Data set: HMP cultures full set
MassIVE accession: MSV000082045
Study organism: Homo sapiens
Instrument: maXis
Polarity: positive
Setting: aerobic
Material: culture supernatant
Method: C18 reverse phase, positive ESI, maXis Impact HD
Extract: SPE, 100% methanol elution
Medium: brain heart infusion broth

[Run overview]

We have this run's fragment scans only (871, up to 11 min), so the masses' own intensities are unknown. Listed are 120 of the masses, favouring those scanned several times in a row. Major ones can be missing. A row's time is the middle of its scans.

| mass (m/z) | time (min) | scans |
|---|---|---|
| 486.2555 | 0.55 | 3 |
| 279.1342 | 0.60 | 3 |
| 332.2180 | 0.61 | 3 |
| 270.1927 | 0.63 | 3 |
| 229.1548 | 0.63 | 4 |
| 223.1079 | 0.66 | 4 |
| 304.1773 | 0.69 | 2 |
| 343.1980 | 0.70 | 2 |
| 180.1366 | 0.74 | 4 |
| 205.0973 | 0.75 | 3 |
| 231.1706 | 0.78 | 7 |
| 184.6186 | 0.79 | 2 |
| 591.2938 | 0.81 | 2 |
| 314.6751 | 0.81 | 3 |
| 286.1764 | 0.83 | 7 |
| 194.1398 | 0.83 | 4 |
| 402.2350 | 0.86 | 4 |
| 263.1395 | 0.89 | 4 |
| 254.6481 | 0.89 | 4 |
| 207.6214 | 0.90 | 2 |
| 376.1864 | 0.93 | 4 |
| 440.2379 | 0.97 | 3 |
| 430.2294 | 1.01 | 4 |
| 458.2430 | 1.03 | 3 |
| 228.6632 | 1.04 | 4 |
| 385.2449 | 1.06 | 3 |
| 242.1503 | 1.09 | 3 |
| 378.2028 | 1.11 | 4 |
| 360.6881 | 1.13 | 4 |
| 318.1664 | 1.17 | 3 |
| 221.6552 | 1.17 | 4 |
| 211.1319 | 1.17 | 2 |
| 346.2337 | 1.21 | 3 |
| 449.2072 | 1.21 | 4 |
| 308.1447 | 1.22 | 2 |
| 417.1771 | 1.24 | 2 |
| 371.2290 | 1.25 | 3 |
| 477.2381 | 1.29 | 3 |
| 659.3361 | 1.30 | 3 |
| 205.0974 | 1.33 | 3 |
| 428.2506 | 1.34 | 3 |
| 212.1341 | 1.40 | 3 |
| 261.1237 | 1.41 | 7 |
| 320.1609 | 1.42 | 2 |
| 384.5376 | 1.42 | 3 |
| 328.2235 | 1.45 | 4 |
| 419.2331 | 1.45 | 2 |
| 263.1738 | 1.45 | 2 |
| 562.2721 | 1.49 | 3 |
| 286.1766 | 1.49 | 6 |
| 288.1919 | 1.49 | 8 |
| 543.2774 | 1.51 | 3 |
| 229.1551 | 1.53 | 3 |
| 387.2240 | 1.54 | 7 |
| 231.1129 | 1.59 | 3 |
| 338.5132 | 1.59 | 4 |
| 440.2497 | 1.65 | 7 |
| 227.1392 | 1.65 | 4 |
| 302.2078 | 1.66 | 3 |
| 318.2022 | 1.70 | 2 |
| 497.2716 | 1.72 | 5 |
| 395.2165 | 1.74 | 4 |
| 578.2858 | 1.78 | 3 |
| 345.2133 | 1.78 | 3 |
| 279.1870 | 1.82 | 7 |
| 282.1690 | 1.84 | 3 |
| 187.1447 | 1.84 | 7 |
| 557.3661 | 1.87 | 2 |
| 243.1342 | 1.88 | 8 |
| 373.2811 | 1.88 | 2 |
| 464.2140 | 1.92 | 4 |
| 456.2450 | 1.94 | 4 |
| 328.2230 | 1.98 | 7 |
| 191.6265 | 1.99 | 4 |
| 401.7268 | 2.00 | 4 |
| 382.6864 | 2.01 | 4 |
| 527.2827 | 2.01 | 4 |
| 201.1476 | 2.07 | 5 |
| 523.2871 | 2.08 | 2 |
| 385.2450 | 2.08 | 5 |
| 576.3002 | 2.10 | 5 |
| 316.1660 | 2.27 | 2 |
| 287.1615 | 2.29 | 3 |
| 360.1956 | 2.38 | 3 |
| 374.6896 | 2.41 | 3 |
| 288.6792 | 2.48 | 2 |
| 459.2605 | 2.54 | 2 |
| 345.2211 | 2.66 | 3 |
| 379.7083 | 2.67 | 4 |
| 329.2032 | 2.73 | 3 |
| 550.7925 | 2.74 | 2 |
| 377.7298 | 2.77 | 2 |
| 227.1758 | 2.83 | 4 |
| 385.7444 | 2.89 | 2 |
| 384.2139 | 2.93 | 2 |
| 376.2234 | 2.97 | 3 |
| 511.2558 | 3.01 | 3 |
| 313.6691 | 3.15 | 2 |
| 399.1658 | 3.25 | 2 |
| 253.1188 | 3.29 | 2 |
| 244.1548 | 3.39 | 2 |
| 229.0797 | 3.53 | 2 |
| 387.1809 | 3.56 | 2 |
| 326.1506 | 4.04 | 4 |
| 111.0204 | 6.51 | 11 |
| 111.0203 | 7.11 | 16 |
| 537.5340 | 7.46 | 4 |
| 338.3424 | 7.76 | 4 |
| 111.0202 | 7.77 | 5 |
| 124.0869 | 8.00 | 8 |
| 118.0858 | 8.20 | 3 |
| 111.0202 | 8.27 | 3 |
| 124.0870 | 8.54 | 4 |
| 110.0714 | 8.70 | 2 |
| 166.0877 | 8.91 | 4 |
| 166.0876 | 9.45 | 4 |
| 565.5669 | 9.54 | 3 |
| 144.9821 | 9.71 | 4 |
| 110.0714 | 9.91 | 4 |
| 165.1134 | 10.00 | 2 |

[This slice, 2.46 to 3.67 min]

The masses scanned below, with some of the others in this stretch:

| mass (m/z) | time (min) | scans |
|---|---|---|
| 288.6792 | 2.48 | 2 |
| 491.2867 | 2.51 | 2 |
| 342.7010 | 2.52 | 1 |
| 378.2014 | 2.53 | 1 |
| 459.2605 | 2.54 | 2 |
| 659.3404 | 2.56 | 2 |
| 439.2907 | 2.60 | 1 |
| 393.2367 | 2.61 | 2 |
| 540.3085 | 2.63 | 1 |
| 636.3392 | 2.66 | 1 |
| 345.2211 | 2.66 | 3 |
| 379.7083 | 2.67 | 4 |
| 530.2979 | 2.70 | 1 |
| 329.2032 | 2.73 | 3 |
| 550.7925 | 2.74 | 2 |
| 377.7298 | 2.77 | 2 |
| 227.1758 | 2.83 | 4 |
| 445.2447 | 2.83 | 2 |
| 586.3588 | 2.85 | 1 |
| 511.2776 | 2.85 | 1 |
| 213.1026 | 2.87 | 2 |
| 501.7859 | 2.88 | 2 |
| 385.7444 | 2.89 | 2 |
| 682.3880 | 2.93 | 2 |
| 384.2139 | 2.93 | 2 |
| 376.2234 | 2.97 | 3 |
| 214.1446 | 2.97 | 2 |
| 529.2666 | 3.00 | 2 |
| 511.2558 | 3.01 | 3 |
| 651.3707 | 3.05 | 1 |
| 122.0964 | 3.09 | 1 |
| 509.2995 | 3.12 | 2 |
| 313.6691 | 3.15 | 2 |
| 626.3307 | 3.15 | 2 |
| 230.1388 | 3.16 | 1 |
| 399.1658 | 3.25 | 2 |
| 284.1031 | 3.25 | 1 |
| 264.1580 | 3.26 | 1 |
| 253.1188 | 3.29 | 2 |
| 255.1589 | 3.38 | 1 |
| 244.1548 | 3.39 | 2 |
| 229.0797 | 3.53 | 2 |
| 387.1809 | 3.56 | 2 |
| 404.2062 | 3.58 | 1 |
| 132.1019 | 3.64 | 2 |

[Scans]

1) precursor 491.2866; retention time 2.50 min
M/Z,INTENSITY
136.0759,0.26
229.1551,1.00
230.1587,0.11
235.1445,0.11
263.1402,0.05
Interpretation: Ion formula C25H39N4O6+; adduct and structure open. Likely class: Carboxylic acids and derivatives.
Peak assignments: 136.0759 C8H10NO+; 229.1551 C11H21N2O3+; 235.1445 C13H19N2O2+

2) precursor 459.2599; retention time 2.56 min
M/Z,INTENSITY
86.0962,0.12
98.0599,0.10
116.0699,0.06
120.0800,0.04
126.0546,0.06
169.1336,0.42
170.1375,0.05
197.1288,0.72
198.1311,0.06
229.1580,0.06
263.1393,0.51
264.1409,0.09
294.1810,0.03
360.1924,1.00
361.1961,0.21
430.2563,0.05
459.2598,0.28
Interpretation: Likely formula C24H34N4O5 ([M+H]+, ion C24H35N4O5+). Likely class: Polypeptides.
Peak assignments: 86.0962 C5H12N+; 98.0599 C5H8NO+; 116.0699 C5H10NO2+; 126.0546 C6H8NO2+; 169.1336 C9H17N2O+; 197.1288 C10H17N2O2+; 229.1580 C16H21O+; 263.1393 C14H19N2O3+ loss of C10H16N2O2; 360.1924 C19H26N3O4+ loss of C5H9NO; 459.2598 C24H35N4O5+ precursor
Possible structures for C24H34N4O5 [M+H]+ (probability): CC(C)C(N)C(=O)N1CCCC1C(=O)N1CCCC1C(=O)NC(Cc1ccccc1)C(=O)O (in silico) 0.23; none of these 0.77

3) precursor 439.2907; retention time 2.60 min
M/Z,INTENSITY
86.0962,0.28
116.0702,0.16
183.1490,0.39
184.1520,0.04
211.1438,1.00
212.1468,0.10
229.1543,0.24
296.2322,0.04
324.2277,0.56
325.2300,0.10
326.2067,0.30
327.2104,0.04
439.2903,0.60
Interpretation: Likely formula C22H38N4O5 ([M+H]+, ion C22H39N4O5+). Likely class: Polypeptides.
Peak assignments: 86.0962 C5H12N+; 116.0702 C5H10NO2+; 183.1490 C10H19N2O+; 211.1438 C11H19N2O2+; 229.1543 C11H21N2O3+; 296.2322 C16H30N3O2+ loss of C6H9NO3; 324.2277 C17H30N3O3+ loss of C5H9NO2; 326.2067 C16H28N3O4+ loss of C6H11NO; 439.2903 C22H39N4O5+ precursor
Possible structures for C22H38N4O5 [M+H]+ (probability): CC(C)CC(N)C(=O)N1CCCC1C(=O)NC(CC(C)C)C(=O)N1CCCC1C(=O)O (in silico) 0.07; CCC(C)C(N)C(=O)N1CCCC1C(=O)NC(CC(C)C)C(=O)N1CCCC1C(=O)O (in silico) 0.04; CCC(C)C(NC(=O)C1CCCN1C(=O)C(N)CC(C)C)C(=O)N1CCCC1C(=O)O (in silico) 0.03; none of these 0.86

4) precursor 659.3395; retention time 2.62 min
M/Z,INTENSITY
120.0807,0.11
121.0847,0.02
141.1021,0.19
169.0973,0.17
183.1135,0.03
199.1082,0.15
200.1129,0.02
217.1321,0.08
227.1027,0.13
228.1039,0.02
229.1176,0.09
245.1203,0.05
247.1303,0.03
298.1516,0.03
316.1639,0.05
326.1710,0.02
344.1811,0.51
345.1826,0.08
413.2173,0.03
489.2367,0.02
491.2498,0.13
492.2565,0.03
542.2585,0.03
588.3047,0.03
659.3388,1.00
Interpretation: Likely formula C32H46N6O9 ([M+H]+, ion C32H47N6O9+). Likely class: Carboxylic acids and derivatives.
Peak assignments: 141.1021 C7H13N2O+; 169.0973 C8H13N2O2+; 183.1135 C9H15N2O2+; 199.1082 C9H15N2O3+; 217.1321 C13H17N2O+; 316.1639 C17H22N3O3+; 344.1811 C15H26N3O6+; 542.2585 C27H36N5O7+ loss of C5H11NO2; 659.3388 C32H47N6O9+ precursor
Possible structures for C32H46N6O9 [M+H]+ (probability): CC(N)C(=O)N1CCCC1C(=O)NC(Cc1ccccc1)C(=O)N1CCCC1C(=O)NC(CCC(=O)O)C(=O)NC(C(=O)O)C(C)C (in silico) 0.23; none of these 0.77

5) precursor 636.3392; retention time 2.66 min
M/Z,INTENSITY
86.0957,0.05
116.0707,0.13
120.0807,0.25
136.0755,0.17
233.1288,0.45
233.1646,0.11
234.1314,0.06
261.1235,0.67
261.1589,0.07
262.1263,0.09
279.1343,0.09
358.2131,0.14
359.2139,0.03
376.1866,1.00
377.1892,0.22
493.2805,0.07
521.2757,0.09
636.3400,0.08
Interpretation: Likely formula C34H45N5O7 ([M+H]+, ion C34H46N5O7+).
Peak assignments: 86.0957 C5H12N+; 116.0707 C5H10NO2+; 136.0755 C8H10NO+; 233.1288 C13H17N2O2+; 233.1646 C14H21N2O+; 261.1235 C14H17N2O3+; 261.1589 C15H21N2O2+; 279.1343 C14H19N2O4+; 521.2757 C29H37N4O5+ loss of C5H9NO2; 636.3400 C34H46N5O7+ precursor
Possible structures for C34H45N5O7 [M+H]+ (probability): CC(C)CC(NC(=O)C(N)Cc1ccccc1)C(=O)N1CCCC1C(=O)NC(Cc1ccc(O)cc1)C(=O)N1CCCC1C(=O)O (in silico) 0.06; CCC(C)C(NC(=O)C(N)Cc1ccccc1)C(=O)N1CCCC1C(=O)NC(Cc1ccc(O)cc1)C(=O)N1CCCC1C(=O)O (in silico) 0.05; none of these 0.89

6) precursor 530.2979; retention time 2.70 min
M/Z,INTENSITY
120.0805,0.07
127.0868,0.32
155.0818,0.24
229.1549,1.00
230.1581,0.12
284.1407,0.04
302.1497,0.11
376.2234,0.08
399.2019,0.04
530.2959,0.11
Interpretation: Likely formula C27H39N5O6 ([M+H]+, ion C27H40N5O6+). Likely class: Polypeptides.
Peak assignments: 127.0868 C6H11N2O+; 155.0818 C7H11N2O2+; 229.1549 C11H21N2O3+; 302.1497 C16H20N3O3+; 530.2959 C27H40N5O6+ precursor
Possible structures for C27H39N5O6 [M+H]+ (probability): CCC(C)C(NC(=O)C1CCCN1C(=O)C(Cc1ccccc1)NC(=O)C1CCCN1C(=O)CN)C(=O)O 0.49; CC(C)CC(NC(=O)C1CCCN1C(=O)C(Cc1ccccc1)NC(=O)C1CCCN1C(=O)CN)C(=O)O 0.21; none of these 0.30

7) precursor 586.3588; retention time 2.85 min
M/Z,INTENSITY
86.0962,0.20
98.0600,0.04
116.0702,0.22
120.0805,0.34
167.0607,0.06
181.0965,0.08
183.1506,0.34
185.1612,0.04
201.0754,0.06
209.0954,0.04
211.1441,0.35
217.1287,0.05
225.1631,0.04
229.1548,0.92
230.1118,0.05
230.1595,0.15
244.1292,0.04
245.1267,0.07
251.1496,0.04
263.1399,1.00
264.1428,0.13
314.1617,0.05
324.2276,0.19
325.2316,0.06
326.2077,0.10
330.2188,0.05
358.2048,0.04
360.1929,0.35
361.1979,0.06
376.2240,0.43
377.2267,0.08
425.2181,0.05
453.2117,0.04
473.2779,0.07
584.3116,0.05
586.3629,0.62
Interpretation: By mass alone: 116.0702 C5H10NO2+, 86.0962 C5H12N+.

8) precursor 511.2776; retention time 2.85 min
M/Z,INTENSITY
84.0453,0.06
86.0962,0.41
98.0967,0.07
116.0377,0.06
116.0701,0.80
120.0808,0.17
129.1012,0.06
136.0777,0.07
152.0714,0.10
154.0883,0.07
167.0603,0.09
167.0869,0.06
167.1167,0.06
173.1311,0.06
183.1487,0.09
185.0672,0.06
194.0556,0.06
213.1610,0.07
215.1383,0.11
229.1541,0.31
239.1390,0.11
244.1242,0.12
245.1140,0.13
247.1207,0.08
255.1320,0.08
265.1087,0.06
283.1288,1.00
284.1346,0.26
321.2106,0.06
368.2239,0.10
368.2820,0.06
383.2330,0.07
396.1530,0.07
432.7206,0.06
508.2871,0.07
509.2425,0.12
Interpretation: Likely formula C24H38N4O8 ([M+H]+, ion C24H39N4O8+). A better scan would help confirm this.
Peak assignments: 84.0453 C4H6NO+; 86.0962 C5H12N+; 98.0967 C6H12N+; 116.0701 C5H10NO2+; 129.1012 C6H13N2O+; 167.0603 C11H7N2+; 167.1167 C9H15N2O+; 173.1311 C13H17+; 183.1487 C10H19N2O+; 185.0672 C6H9N4O3+; 194.0556 C8H8N3O3+; 215.1383 C10H19N2O3+; 229.1541 C11H21N2O3+; 239.1390 C12H19N2O3+; 244.1242 C19H16+•; 245.1140 C10H17N2O5+; 247.1207 C17H15N2+; 255.1320 C12H19N2O4+; 265.1087 C15H13N4O+; 283.1288 C13H19N2O5+; 321.2106 C13H29N4O5+ loss of C11H10O3; 383.2330 C23H31N2O3+

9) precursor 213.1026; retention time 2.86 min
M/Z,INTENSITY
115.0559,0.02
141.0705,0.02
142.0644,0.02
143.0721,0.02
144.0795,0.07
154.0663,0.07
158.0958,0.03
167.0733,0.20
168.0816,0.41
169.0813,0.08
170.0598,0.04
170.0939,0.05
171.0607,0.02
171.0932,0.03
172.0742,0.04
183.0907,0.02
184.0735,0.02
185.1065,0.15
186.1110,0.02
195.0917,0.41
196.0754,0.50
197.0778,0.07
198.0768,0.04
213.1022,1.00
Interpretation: Likely formula C13H12N2O ([M+H]+, ion C13H13N2O+).
Peak assignments: 141.0705 C11H9+ loss of C2H4N2O; 142.0644 C10H8N+ loss of C3H5NO; 144.0795 C10H10N+ loss of C3H3NO; 158.0958 C11H12N+ loss of C2HNO; 167.0733 C12H9N+•; 168.0816 C12H10N+ loss of CH3NO; 170.0598 C11H8NO+ loss of C2H5N; 172.0742 C11H10NO+ loss of C2H3N; 185.1065 C12H13N2+ loss of CO; 195.0917 C13H11N2+ loss of H2O; 196.0754 C13H10NO+ loss of NH3; 213.1022 C13H13N2O+ precursor
Possible structures for C13H12N2O [M+H]+ (probability): 2-(1H-indol-3-yl)-2,3-dihydro-1H-pyridin-4-one, O=C1C=CNC(c2c[nH]c3ccccc23)C1 0.06; 1-(4,9-dihydro-3H-pyrido[3,4-b]indol-1-yl)ethanone, CC(=O)C1=NCCc2c1[nH]c1ccccc21 0.04; none of these 0.90

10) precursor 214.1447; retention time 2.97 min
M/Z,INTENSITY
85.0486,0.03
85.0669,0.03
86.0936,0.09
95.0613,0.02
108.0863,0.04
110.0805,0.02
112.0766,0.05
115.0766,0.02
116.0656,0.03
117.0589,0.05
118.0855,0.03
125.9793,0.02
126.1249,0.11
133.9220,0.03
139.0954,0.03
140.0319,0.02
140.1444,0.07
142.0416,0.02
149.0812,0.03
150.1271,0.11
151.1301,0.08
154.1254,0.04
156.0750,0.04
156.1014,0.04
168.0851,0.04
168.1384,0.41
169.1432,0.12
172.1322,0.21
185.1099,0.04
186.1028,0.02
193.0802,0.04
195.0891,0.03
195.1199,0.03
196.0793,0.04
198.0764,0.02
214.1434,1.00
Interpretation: Likely formula C11H19NO3 ([M+H]+, ion C11H20NO3+). Likely class: Carboxylic acids and derivatives.
Peak assignments: 112.0766 C6H10NO+ loss of C5H10O2; 118.0855 C5H12NO2+ loss of C6H8O; 150.1271 C10H16N+ loss of CH2O2 + H2O; 156.1014 C8H14NO2+ loss of C3H6O; 168.1384 C10H18NO+ loss of CH2O2; 172.1322 C9H18NO2+ loss of C2H2O; 214.1434 C11H20NO3+ precursor

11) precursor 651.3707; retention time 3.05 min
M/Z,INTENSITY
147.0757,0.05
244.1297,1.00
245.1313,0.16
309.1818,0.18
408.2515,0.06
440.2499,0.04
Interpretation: Likely formula C31H50N6O9 ([M+H]+, ion C31H51N6O9+).
Peak assignments: 147.0757 C5H11N2O3+; 408.2515 C26H34NO3+

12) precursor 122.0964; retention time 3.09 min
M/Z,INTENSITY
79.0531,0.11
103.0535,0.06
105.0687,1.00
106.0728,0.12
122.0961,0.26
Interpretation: Ion formula C8H12N+; adduct and structure open. Likely class: Benzene and substituted derivatives.
Peak assignments: 79.0531 C6H7+ loss of C2H5N; 105.0687 C8H9+ loss of NH3; 122.0961 C8H12N+ precursor

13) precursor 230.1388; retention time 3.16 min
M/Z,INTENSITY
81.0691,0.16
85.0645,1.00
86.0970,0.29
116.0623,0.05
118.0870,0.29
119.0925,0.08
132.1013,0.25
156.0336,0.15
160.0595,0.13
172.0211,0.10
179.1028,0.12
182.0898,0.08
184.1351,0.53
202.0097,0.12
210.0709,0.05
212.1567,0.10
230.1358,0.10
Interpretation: Likely formula C11H19NO4 ([M+H]+, ion C11H20NO4+). Likely class: Carboxylic acids and derivatives.
Peak assignments: 81.0691 C6H9+ loss of C5H11NO4; 85.0645 C5H9O+ loss of C6H11NO3; 86.0970 C5H12N+ loss of C6H8O4; 118.0870 C5H12NO2+ loss of C6H8O2; 132.1013 C6H14NO2+ loss of C5H6O2; 160.0595 C6H10NO4+ loss of C5H10; 230.1358 C11H20NO4+ precursor
Possible structures for C11H19NO4 [M+H]+ (probability): 3-methyl-2-(5-oxohexanoylamino)butanoic acid, CC(=O)CCCC(=O)NC(C(=O)O)C(C)C 0.15; CCC(C)C(=O)C(=O)NC(C(=O)O)C(C)C (in silico) 0.06; 3-methyl-2-[(4-methyl-2-oxopentanoyl)amino]butanoic acid, CC(C)CC(=O)C(=O)NC(C(=O)O)C(C)C (in silico) 0.03; none of these 0.76

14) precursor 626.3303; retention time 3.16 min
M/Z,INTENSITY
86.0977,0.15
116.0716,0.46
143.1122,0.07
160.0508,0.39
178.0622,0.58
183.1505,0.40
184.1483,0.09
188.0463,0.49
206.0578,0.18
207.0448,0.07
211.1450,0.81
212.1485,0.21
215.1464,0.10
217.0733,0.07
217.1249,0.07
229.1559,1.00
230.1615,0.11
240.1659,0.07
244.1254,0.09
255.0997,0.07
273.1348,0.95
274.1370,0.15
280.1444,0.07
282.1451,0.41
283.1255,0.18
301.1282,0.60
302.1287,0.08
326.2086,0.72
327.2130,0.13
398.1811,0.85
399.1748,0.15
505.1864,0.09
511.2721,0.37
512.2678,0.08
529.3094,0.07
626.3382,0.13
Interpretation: Likely formula C31H43N7O7 ([M+H]+, ion C31H44N7O7+). Likely class: Carboxylic acids and derivatives.
Peak assignments: 160.0508 C8H6N3O+; 178.0622 C10H10O3+•; 211.1450 C11H19N2O2+; 229.1559 C14H19N3+•; 240.1659 C7H22N5O4+; 244.1254 C5H18N5O6+; 273.1348 C14H17N4O2+; 280.1444 C17H18N3O+; 283.1255 C8H19N4O7+; 398.1811 C20H24N5O4+; 399.1748 C19H23N6O4+; 511.2721 C22H37N7O7+•; 512.2678 C30H34N5O3+; 529.3094 C27H41N6O5+ loss of C4H3NO2

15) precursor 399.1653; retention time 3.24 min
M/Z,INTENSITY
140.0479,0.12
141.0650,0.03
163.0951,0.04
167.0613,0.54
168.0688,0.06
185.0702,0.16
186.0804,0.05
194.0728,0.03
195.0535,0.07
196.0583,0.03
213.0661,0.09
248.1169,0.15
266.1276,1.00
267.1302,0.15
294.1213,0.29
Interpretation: Likely formula C20H22N4O5 ([M+H]+, ion C20H23N4O5+).
Peak assignments: 140.0479 C10H6N+; 185.0702 C11H9N2O+; 195.0535 C12H7N2O+; 213.0661 C12H9N2O2+ loss of C8H14N2O3; 248.1169 C16H14N3+ loss of C4H9NO5; 266.1276 C16H16N3O+ loss of C4H7NO4; 294.1213 C17H16N3O2+ loss of C3H7NO3
Possible structures for C20H22N4O5 [M+H]+ (probability): CC(C)C(NC(=O)c1cc2c(cn1)[nH]c1ccccc12)C(=O)NC(CO)C(=O)O (in silico) 0.21; none of these 0.79

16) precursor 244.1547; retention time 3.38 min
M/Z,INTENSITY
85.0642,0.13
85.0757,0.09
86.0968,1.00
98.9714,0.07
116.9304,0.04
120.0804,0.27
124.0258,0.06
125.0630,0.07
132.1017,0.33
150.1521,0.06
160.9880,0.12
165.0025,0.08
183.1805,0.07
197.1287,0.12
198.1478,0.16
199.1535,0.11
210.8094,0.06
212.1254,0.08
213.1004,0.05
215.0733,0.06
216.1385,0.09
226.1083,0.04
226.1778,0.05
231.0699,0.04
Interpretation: Ion formula C12H22NO4+; adduct and structure open. Likely class: Carboxylic acids and derivatives.
Peak assignments: 85.0642 C5H9O+ loss of C7H13NO3; 86.0968 C5H12N+ loss of C7H10O4; 132.1017 C6H14NO2+ loss of C6H8O2; 198.1478 C11H20NO2+ loss of CH2O2

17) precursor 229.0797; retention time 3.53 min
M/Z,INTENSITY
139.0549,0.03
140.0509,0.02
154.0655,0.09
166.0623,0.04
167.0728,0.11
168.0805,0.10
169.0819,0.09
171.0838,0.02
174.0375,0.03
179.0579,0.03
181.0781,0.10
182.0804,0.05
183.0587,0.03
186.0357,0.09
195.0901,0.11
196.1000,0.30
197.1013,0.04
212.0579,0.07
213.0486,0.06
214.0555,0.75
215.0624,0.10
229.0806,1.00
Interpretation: Likely formula C13H12N2S ([M+H]+, ion C13H13N2S+).
Peak assignments: 154.0655 C11H8N+ loss of C2H5NS; 167.0728 C12H9N+•; 168.0805 C12H10N+ loss of CH3NS; 186.0357 C11H8NS+ loss of C2H5N; 195.0901 C13H11N2+ loss of H2S; 196.1000 C13H12N2+•; 213.0486 C12H9N2S+ loss of CH4; 214.0555 C12H10N2S+•; 215.0624 C12H11N2S+ loss of CH2; 229.0806 C13H13N2S+ precursor
Possible structures for C13H12N2S [M+H]+ (probability): 10-methyl-3-phenothiazinamine, CN1c2ccccc2Sc2cc(N)ccc21 0.12; none of these 0.88

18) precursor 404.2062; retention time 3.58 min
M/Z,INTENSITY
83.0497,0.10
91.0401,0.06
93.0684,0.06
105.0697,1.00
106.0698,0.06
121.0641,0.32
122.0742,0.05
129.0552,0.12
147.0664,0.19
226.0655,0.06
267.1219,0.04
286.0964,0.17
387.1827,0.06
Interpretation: Likely formula C22H26O6 ([M+NH4]+, ion C22H30NO6+).
Peak assignments: 83.0497 C5H7O+; 93.0684 C7H9+; 105.0697 C8H9+; 121.0641 C8H9O+; 129.0552 C6H9O3+; 286.0964 C20H14O2+•
Possible structures for C22H26O6 [M+NH4]+ (probability): Cc1ccc(C2OC3COC(c4ccc(C)cc4)OC3C(C(O)CO)O2)cc1 0.47; Cc1ccc(C2OCC(C(O)C(O)C3COC(c4ccc(C)cc4)O3)O2)cc1 0.09; Cc1ccccc1C1OC2COC(c3ccccc3C)OC2C(C(O)CO)O1 0.04; Cc1ccc(C2OCC(C3OC(c4ccc(C)cc4)OC3C(O)CO)O2)cc1 0.03; none of these 0.37

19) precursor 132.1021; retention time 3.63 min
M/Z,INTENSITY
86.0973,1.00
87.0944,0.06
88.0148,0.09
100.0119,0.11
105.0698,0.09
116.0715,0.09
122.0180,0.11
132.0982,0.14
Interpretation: Likely formula C6H13NO2 ([M+H]+, ion C6H14NO2+). Likely class: Carboxylic acids and derivatives. A better scan would help confirm this.
Peak assignments: 86.0973 C5H12N+ loss of CH2O2; 116.0715 C5H10NO2+ loss of CH4
Possible structures for C6H13NO2 [M+H]+ (probability): Isoleucine, CCC(C)C(N)C(=O)O 0.27; Leucine, CC(C)CC(N)C(=O)O 0.06; none of these 0.67

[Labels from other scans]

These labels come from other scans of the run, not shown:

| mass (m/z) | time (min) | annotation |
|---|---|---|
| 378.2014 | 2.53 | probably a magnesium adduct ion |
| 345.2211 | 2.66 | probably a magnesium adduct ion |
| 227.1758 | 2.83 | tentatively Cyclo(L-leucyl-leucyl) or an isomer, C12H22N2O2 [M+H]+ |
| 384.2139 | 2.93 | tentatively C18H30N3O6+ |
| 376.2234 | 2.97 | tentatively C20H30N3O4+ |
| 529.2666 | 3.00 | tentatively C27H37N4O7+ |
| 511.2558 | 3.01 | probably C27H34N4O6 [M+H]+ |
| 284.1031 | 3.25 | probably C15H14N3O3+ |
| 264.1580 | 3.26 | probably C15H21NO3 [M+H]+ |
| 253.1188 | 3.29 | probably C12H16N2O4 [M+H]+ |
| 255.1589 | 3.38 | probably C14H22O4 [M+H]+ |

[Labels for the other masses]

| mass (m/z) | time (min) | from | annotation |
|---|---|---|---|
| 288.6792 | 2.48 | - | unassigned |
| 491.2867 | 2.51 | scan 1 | C25H39N4O6+ |
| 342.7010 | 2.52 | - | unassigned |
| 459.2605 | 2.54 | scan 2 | probably C24H34N4O5 [M+H]+ |
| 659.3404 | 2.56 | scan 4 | probably C32H46N6O9 [M+H]+ |
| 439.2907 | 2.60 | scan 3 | probably C22H38N4O5 [M+H]+ |
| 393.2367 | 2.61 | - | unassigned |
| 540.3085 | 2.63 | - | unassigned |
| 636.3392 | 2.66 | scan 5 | probably C34H45N5O7 [M+H]+ |
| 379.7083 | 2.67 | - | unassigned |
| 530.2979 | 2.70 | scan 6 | probably C27H39N5O6 [M+H]+ |
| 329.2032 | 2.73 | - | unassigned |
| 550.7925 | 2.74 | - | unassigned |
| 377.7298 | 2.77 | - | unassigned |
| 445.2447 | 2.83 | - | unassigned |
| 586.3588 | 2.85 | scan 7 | unassigned |
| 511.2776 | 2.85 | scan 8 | probably C24H38N4O8 [M+H]+ |
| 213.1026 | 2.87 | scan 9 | probably C13H12N2O [M+H]+ |
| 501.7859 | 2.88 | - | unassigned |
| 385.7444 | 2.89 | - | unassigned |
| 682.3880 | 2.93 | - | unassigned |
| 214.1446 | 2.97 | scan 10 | probably C11H19NO3 [M+H]+ |
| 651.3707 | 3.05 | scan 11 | probably C31H50N6O9 [M+H]+ |
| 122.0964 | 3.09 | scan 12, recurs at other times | C8H12N+ (perhaps background, or a peak's tail) |
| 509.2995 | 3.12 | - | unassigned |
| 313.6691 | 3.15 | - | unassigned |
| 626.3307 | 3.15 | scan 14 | probably C31H43N7O7 [M+H]+ |
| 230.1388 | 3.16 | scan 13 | probably C11H19NO4 [M+H]+ |
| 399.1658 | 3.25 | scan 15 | probably C20H22N4O5 [M+H]+ |
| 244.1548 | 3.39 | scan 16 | C12H22NO4+ |
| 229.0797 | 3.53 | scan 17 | probably C13H12N2S [M+H]+ |
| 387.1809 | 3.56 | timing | probably [M+H]+ of the molecule that gives 404.2062 (C22H26O6) |
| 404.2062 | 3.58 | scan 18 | probably C22H26O6 [M+NH4]+ |
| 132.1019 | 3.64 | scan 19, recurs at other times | probably C6H13NO2 [M+H]+ (perhaps background, or a peak's tail) |

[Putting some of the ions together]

- At 3.58 min, 2 masses probably come from one molecule, C22H26O6: 404.2062 [M+NH4]+ and 387.1809 [M+H]+.